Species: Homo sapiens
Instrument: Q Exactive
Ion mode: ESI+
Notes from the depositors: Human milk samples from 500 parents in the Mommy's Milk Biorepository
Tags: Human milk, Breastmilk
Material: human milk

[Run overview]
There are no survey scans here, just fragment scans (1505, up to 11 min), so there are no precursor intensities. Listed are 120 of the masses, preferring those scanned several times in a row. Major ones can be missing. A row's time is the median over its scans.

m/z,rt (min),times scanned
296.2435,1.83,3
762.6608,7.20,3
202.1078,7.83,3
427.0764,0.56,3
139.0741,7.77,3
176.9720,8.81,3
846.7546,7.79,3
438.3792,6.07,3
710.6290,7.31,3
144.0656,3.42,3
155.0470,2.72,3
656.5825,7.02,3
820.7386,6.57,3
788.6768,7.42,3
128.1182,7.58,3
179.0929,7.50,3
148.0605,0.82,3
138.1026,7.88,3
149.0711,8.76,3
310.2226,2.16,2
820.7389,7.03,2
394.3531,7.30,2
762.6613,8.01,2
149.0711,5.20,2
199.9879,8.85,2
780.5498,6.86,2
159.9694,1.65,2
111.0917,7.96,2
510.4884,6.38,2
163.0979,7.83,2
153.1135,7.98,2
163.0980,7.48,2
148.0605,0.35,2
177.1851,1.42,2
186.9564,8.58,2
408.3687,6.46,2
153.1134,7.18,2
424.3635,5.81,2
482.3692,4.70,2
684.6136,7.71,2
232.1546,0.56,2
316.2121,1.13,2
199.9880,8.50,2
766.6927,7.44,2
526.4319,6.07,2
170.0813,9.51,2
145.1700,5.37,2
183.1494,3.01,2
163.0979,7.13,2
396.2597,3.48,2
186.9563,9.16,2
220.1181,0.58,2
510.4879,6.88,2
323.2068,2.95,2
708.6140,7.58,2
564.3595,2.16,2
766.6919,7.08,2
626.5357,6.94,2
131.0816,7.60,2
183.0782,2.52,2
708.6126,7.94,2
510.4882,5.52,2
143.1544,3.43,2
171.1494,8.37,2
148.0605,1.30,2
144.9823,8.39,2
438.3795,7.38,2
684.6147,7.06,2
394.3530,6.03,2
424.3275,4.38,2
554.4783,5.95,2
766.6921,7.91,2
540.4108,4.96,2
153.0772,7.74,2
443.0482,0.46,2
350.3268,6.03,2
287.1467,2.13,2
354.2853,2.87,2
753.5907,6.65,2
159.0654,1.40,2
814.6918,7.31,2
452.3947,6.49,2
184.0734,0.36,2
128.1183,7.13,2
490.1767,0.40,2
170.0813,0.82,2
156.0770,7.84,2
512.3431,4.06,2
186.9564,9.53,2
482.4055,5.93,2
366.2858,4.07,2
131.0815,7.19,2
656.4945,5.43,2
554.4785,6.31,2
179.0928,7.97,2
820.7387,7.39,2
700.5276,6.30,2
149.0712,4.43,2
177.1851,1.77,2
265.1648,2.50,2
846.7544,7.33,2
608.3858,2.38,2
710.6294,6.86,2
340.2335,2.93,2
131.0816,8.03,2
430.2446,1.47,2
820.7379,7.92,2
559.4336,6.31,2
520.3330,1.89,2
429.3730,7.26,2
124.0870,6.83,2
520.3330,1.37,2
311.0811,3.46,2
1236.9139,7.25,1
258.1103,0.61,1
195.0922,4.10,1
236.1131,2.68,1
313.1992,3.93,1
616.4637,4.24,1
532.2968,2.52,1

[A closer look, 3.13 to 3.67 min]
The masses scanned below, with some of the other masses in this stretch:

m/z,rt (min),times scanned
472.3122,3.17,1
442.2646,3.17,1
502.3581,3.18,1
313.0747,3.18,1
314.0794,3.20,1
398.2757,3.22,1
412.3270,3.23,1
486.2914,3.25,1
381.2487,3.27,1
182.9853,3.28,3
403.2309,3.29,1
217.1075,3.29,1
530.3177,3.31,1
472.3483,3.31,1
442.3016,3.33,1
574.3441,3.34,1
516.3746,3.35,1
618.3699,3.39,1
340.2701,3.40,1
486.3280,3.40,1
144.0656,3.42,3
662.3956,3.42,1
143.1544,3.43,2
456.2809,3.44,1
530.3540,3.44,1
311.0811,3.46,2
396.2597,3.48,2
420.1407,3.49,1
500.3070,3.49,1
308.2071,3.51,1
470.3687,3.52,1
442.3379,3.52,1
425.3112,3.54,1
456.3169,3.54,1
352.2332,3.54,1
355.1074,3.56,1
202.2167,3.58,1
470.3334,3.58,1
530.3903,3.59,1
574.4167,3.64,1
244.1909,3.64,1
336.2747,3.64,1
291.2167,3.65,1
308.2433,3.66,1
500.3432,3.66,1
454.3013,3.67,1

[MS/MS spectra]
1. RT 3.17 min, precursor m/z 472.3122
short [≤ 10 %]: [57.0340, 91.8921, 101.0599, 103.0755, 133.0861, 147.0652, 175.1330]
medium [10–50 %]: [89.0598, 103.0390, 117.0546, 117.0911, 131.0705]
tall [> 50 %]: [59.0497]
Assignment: Likely formula C21H42O10 ([M+NH4]+, ion C21H46NO10+).
Peaks:
- 57.0340 C3H5O+
- 59.0497 C3H7O+
- 89.0598 C4H9O2+
- 101.0599 C5H9O2+
- 103.0390 C4H7O3+
- 103.0755 C5H11O2+
- 117.0546 C5H9O3+
- 117.0911 C6H13O2+
- 131.0705 C6H11O3+
- 133.0861 C6H13O3+
- 147.0652 C6H11O4+
- 175.1330 C9H19O3+
Structure candidates, most likely first:
- CCCCOCCOCCOCCOCCOCCOCCOCCOCC(=O)OC as [M+NH4]+, p=23%
- COCCOCCOCCOCCOCCOCCOCCOCC(=O)OC(C)(C)C as [M+NH4]+, p=13%
- COCCOCCOCCOCCOCCOCCOCCOCCOCCOCCN as [M+H]+, p=6%
- something else, p=58%

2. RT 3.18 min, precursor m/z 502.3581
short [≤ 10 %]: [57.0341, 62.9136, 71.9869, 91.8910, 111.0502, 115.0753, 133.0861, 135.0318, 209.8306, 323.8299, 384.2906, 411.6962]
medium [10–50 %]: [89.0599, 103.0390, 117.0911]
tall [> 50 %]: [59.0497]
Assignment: Ion formula probably C23H52NO10+. This spectrum alone may not be enough to confirm it.
Peaks:
- 57.0341 C3H5O+
- 59.0497 C3H7O+
- 89.0599 C4H9O2+
- 103.0390 C4H7O3+
- 115.0753 C6H11O2+
- 117.0911 C6H13O2+
- 133.0861 C6H13O3+

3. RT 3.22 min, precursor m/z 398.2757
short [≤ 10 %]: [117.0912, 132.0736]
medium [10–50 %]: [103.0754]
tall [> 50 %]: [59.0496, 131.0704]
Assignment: Likely formula C18H36O8 ([M+NH4]+, ion C18H40NO8+).
Peaks:
- 59.0496 C3H7O+
- 103.0754 C5H11O2+
- 117.0912 C6H13O2+
- 131.0704 C6H11O3+
Structure candidates for C18H36O8 [M+NH4]+, most likely first:
- CC(O)COC(C)COC(C)COC(C)COC(C)COC(C)C(=O)O (in silico), p=20%
- CC(O)COC(C)COC(C)COC(C)C(=O)OC(C)COC(C)CO, p=3%
- something else, p=77%

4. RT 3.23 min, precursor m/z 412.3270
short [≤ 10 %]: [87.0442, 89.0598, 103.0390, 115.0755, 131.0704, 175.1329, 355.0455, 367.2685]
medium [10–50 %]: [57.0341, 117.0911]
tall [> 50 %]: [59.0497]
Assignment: Likely formula C20H42O7 ([M+NH4]+, ion C20H46NO7+). Class: Organooxygen compounds.
Peaks:
- 57.0341 C3H5O+
- 59.0497 C3H7O+
- 87.0442 C4H7O2+
- 89.0598 C4H9O2+
- 103.0390 C4H7O3+
- 115.0755 C6H11O2+
- 117.0911 C6H13O2+
- 131.0704 C6H11O3+
- 175.1329 C9H19O3+
- 367.2685 C18H39O7+ loss of C2H7N
Structure candidates for C20H42O7 [M+NH4]+, most likely first:
- CCOC(C)COC(C)COC(C)COC(C)COC(C)COC(C)CO, p=46%
- CCOCC(C)OCC(C)OCC(C)OCC(C)OCC(C)OCC(C)O, p=27%
- something else, p=27%

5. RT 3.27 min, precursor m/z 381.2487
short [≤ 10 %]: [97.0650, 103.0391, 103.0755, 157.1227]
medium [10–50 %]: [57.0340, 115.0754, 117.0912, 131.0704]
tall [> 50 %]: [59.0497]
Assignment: Elutes with scan 3, and the two masses fit one molecule, C18H36O8, as [M+NH4]+ there and [M+H]+ here. The ion is then C18H37O8+.
Peaks:
- 57.0340 C3H5O+
- 59.0497 C3H7O+
- 97.0650 C6H9O+
- 103.0391 C4H7O3+
- 103.0755 C5H11O2+
- 115.0754 C6H11O2+
- 117.0912 C6H13O2+
- 131.0704 C6H11O3+
- 157.1227 C9H17O2+
Structure candidates for C18H36O8 [M+H]+, most likely first:
- CC(O)COC(C)COC(C)COC(C)COC(C)COC(C)C(=O)O (in silico), p=18%
- CC(O)COC(C)COC(C)COC(C)C(=O)OC(C)COC(C)CO, p=5%
- CC(O)COC(C)COC(C)COC(C)COC(C)COCCC(=O)O, p=3%
- something else, p=74%

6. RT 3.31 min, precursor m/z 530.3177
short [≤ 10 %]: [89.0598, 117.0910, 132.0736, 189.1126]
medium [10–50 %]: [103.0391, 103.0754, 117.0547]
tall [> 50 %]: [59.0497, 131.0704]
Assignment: Likely formula C23H44O12 ([M+NH4]+, ion C23H48NO12+).
Peaks:
- 59.0497 C3H7O+
- 89.0598 C4H9O2+
- 103.0391 C4H7O3+
- 103.0754 C5H11O2+
- 117.0547 C5H9O3+
- 117.0910 C6H13O2+
- 131.0704 C6H11O3+
- 189.1126 C9H17O4+

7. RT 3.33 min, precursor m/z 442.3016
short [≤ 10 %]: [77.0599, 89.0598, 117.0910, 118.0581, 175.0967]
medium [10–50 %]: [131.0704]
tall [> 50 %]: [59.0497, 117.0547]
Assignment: Likely formula C20H40O9 ([M+NH4]+, ion C20H44NO9+).
Peaks:
- 59.0497 C3H7O+
- 77.0599 C3H9O2+
- 89.0598 C4H9O2+
- 117.0547 C5H9O3+
- 117.0910 C6H13O2+
- 131.0704 C6H11O3+
- 175.0967 C8H15O4+

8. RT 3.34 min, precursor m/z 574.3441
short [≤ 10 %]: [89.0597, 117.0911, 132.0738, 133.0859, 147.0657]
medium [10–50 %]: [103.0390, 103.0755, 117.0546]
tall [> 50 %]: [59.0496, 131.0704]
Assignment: Likely formula C25H48O13 ([M+NH4]+, ion C25H52NO13+).
Peaks:
- 59.0496 C3H7O+
- 89.0597 C4H9O2+
- 103.0390 C4H7O3+
- 103.0755 C5H11O2+
- 117.0546 C5H9O3+
- 117.0911 C6H13O2+
- 131.0704 C6H11O3+
- 133.0859 C6H13O3+
- 147.0657 C6H11O4+

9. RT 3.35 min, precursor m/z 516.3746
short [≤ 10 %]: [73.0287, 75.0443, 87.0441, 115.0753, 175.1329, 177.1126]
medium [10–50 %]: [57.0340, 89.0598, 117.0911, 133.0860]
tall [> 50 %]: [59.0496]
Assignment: Likely formula C24H50O10 ([M+NH4]+, ion C24H54NO10+).
Peaks:
- 57.0340 C3H5O+
- 59.0496 C3H7O+
- 73.0287 C3H5O2+
- 75.0443 C3H7O2+
- 87.0441 C4H7O2+
- 89.0598 C4H9O2+
- 115.0753 C6H11O2+
- 117.0911 C6H13O2+
- 133.0860 C6H13O3+
- 175.1329 C9H19O3+
- 177.1126 C8H17O4+
Structure candidates for C24H50O10 [M+NH4]+, most likely first:
- CC(CO)OCC(C)OCC(C)OCC(C)OCC(C)OCC(C)OCCOCCOCCO (in silico), p=10%
- CC(O)COC(C)COC(C)COC(C)COC(C)COC(C)COC(C)COC(CO)CO (in silico), p=5%
- something else, p=85%

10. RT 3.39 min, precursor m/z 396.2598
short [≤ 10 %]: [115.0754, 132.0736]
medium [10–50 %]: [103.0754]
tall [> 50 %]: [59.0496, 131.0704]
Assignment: Likely formula C18H34O8 ([M+NH4]+, ion C18H38NO8+).
Peaks:
- 59.0496 C3H7O+
- 103.0754 C5H11O2+
- 115.0754 C6H11O2+
- 131.0704 C6H11O3+

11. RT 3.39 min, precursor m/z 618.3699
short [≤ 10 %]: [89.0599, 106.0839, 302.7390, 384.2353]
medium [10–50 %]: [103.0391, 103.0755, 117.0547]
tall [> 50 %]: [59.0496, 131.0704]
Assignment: Level 4: C27H52O14 | [M+NH4]+.
Peaks:
- 59.0496 C3H7O+
- 89.0599 C4H9O2+
- 103.0391 C4H7O3+
- 103.0755 C5H11O2+
- 117.0547 C5H9O3+
- 131.0704 C6H11O3+

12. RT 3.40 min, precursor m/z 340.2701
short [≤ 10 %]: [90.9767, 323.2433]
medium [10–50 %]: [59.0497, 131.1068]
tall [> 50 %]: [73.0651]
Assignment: Likely formula C16H34O6 ([M+NH4]+, ion C16H38NO6+). Class: Organooxygen compounds.
Peaks:
- 59.0497 C3H7O+
- 73.0651 C4H9O+
- 131.1068 C7H15O2+
- 323.2433 C16H35O6+ loss of NH3
Structure candidates for C16H34O6 [M+NH4]+, most likely first:
- COCC(C)OCC(C)OCC(C)OCC(C)OCC(C)O, p=18%
- COC(C)COC(C)COC(C)COC(C)COC(C)CO, p=12%
- something else, p=70%

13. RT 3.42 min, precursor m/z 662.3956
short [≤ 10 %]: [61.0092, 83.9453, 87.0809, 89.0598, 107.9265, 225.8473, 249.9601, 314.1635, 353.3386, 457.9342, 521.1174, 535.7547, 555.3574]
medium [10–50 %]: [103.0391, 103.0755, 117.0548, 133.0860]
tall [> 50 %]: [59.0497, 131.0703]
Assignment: Tentative formulas, best first: C29H60NO15+, score 0.58; C42H52N3O4+, score 0.37. Top candidate: [M+NH4]+ of C29H56O15. Assuming C29H60NO15+: fragments: 133.0860 C6H13O3+, 131.0703 C6H11O3+, 117.0548 C5H9O3+, 103.0755 C5H11O2+, 103.0391 C4H7O3+, 89.0598 C4H9O2+, 87.0809 C5H11O+, 59.0497 C3H7O+.

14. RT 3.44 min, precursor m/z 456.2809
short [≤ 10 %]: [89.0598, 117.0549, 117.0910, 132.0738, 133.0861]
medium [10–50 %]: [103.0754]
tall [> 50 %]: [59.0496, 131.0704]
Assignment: Likely formula C20H38O10 ([M+NH4]+, ion C20H42NO10+).
Peaks:
- 59.0496 C3H7O+
- 89.0598 C4H9O2+
- 103.0754 C5H11O2+
- 117.0549 C5H9O3+
- 117.0910 C6H13O2+
- 131.0704 C6H11O3+
- 133.0861 C6H13O3+

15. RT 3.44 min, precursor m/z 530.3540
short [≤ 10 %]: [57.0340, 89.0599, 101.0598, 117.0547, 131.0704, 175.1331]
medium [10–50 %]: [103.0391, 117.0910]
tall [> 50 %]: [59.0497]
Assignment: Ion formula probably C24H52NO11+. This spectrum alone may not be enough to confirm it.
Peaks:
- 57.0340 C3H5O+
- 59.0497 C3H7O+
- 89.0599 C4H9O2+
- 101.0598 C5H9O2+
- 103.0391 C4H7O3+
- 117.0547 C5H9O3+
- 117.0910 C6H13O2+
- 131.0704 C6H11O3+
- 175.1331 C9H19O3+
Structure candidates for C24H48O11 [M+NH4]+, most likely first:
- CCOCCOCCOCCOCCOCCOCCOCCOCCOCC(=O)OC(C)(C)C, p=13%
- something else, p=87%

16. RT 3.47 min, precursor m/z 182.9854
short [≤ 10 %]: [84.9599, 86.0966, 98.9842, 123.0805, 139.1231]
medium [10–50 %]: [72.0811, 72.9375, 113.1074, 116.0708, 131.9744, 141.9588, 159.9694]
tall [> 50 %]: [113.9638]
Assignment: Reads as inorganic or metal-containing ion.

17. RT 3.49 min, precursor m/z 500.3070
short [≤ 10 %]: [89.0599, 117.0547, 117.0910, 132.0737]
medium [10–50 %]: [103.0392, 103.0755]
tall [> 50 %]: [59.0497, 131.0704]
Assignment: Likely formula C22H42O11 ([M+NH4]+, ion C22H46NO11+).
Peaks:
- 59.0497 C3H7O+
- 89.0599 C4H9O2+
- 103.0392 C4H7O3+
- 103.0755 C5H11O2+
- 117.0547 C5H9O3+
- 117.0910 C6H13O2+
- 131.0704 C6H11O3+

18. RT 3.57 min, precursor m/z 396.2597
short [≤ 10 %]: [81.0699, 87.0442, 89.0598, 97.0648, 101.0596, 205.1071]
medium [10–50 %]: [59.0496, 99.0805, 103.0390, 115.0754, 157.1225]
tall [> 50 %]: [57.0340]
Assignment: Likely formula C18H34O8 ([M+NH4]+, ion C18H38NO8+). A better scan would help confirm this.
Peaks:
- 57.0340 C3H5O+
- 59.0496 C3H7O+
- 81.0699 C6H9+
- 87.0442 C4H7O2+
- 89.0598 C4H9O2+
- 97.0648 C6H9O+
- 99.0805 C6H11O+
- 101.0596 C5H9O2+
- 103.0390 C4H7O3+
- 115.0754 C6H11O2+
- 157.1225 C9H17O2+
- 205.1071 C9H17O5+ loss of C9H21NO3

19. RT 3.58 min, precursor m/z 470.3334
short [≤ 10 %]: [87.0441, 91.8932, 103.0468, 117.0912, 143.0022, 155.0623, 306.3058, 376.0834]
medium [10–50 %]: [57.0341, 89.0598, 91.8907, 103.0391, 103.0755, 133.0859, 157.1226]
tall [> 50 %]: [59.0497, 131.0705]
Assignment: Low-mass fragments fit 157.1226 C9H17O2+, 133.0859 C6H13O3+, 131.0705 C6H11O3+, 117.0912 C6H13O2+, 103.0755 C5H11O2+, 103.0391 C4H7O3+, 89.0598 C4H9O2+, 87.0441 C4H7O2+. Commonly read as 89.0598 (polyethylene glycol unit), though other structures fit.

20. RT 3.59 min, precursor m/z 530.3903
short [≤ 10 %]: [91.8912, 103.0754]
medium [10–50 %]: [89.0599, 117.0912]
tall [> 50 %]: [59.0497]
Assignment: Ion formula probably C25H56NO10+.
Peaks:
- 59.0497 C3H7O+
- 89.0599 C4H9O2+
- 103.0754 C5H11O2+
- 117.0912 C6H13O2+
Structure candidates for C25H52O10 [M+NH4]+, most likely first:
- CC(O)COC(C)COC(C)COC(C)COC(C)COC(C)COC(C)COC(C)COCO (in silico), p=8%
- COCC(O)COC(C)COC(C)COC(C)COC(C)COC(C)COC(C)COC(C)CO, p=4%
- something else, p=88%

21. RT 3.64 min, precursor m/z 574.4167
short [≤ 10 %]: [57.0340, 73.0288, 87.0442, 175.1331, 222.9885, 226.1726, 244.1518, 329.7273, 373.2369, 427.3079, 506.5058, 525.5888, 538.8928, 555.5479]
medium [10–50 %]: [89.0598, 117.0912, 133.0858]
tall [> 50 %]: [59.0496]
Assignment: Ion formula probably C27H60NO11+. This spectrum alone may not be enough to confirm it.
Peaks:
- 57.0340 C3H5O+
- 59.0496 C3H7O+
- 73.0288 C3H5O2+
- 87.0442 C4H7O2+
- 89.0598 C4H9O2+
- 117.0912 C6H13O2+
- 133.0858 C6H13O3+
- 175.1331 C9H19O3+

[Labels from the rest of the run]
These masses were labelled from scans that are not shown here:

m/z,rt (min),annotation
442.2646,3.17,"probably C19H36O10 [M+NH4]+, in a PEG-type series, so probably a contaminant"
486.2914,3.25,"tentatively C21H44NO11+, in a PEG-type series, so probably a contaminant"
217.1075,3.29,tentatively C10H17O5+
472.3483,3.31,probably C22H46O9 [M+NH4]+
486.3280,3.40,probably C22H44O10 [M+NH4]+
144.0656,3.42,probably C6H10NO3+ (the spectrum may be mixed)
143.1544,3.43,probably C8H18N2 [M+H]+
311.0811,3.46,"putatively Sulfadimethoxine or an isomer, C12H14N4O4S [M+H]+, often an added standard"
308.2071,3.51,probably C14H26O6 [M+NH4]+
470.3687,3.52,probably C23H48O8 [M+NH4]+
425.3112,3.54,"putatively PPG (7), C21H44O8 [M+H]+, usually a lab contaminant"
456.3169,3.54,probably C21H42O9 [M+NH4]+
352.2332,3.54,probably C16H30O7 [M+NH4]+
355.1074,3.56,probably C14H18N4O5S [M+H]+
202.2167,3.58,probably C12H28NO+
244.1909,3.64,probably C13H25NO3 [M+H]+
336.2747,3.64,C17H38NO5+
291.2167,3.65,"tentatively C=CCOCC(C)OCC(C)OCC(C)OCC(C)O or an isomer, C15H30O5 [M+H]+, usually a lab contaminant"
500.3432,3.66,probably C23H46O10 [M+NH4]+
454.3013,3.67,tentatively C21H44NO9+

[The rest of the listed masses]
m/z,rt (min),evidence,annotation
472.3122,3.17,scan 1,"probably C21H42O10 [M+NH4]+, in a PEG-type series, so probably a contaminant"
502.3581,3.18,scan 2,tentatively C23H52NO10+
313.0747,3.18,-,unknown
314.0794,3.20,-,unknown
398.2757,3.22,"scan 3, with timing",probably [M+NH4]+ of the molecule that gives 381.2487 (C18H36O8)
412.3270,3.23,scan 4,probably C20H42O7 [M+NH4]+
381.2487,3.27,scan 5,probably C18H36O8 [M+H]+
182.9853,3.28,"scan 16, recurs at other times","probably an inorganic or metal-containing ion (perhaps background, or a peak's tail)"
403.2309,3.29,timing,probably [M+Na]+ of the molecule that gives 381.2487 (C18H36O8)
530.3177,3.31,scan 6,"probably C23H44O12 [M+NH4]+, in a PEG-type series, so probably a contaminant"
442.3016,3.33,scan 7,probably C20H40O9 [M+NH4]+
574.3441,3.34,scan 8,"probably C25H48O13 [M+NH4]+, in a PEG-type series, so probably a contaminant"
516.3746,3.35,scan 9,probably C24H50O10 [M+NH4]+
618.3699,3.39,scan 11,"probably C27H52O14 [M+NH4]+, in a PEG-type series, so probably a contaminant"
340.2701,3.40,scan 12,probably C16H34O6 [M+NH4]+
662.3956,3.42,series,"likely a PEG-type polymer or detergent, in a series with steps of C2H4O"
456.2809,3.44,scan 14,probably C20H38O10 [M+NH4]+
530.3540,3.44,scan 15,tentatively C24H52NO11+
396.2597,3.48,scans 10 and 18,probably C18H34O8 [M+NH4]+
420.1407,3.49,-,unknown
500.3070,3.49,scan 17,probably C22H42O11 [M+NH4]+
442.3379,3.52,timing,"probably [M+NH4]+ of the molecule that gives 425.3112 (putatively PPG (7)), usually a lab contaminant"
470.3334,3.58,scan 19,unknown
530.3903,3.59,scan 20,tentatively C25H56NO10+
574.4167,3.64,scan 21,tentatively C27H60NO11+
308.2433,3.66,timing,"probably [M+NH4]+ of the molecule that gives 291.2167 (tentatively C=CCOCC(C)OCC(C)OCC(C)OCC(C)O or an isomer), usually a lab contaminant"

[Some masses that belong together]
- At 3.27 min, 3 masses probably come from one molecule, C18H36O8: 381.2487 [M+H]+, 403.2309 [M+Na]+ and 398.2757 [M+NH4]+.
- At 3.54 min, 2 masses probably come from one molecule, putatively PPG (7) (C21H44O8), usually a lab contaminant: 425.3112 [M+H]+ and 442.3379 [M+NH4]+.
- At 3.65 min, 2 masses probably come from one molecule, tentatively C=CCOCC(C)OCC(C)OCC(C)OCC(C)O or an isomer (C15H30O5), usually a lab contaminant: 291.2167 [M+H]+ and 308.2433 [M+NH4]+.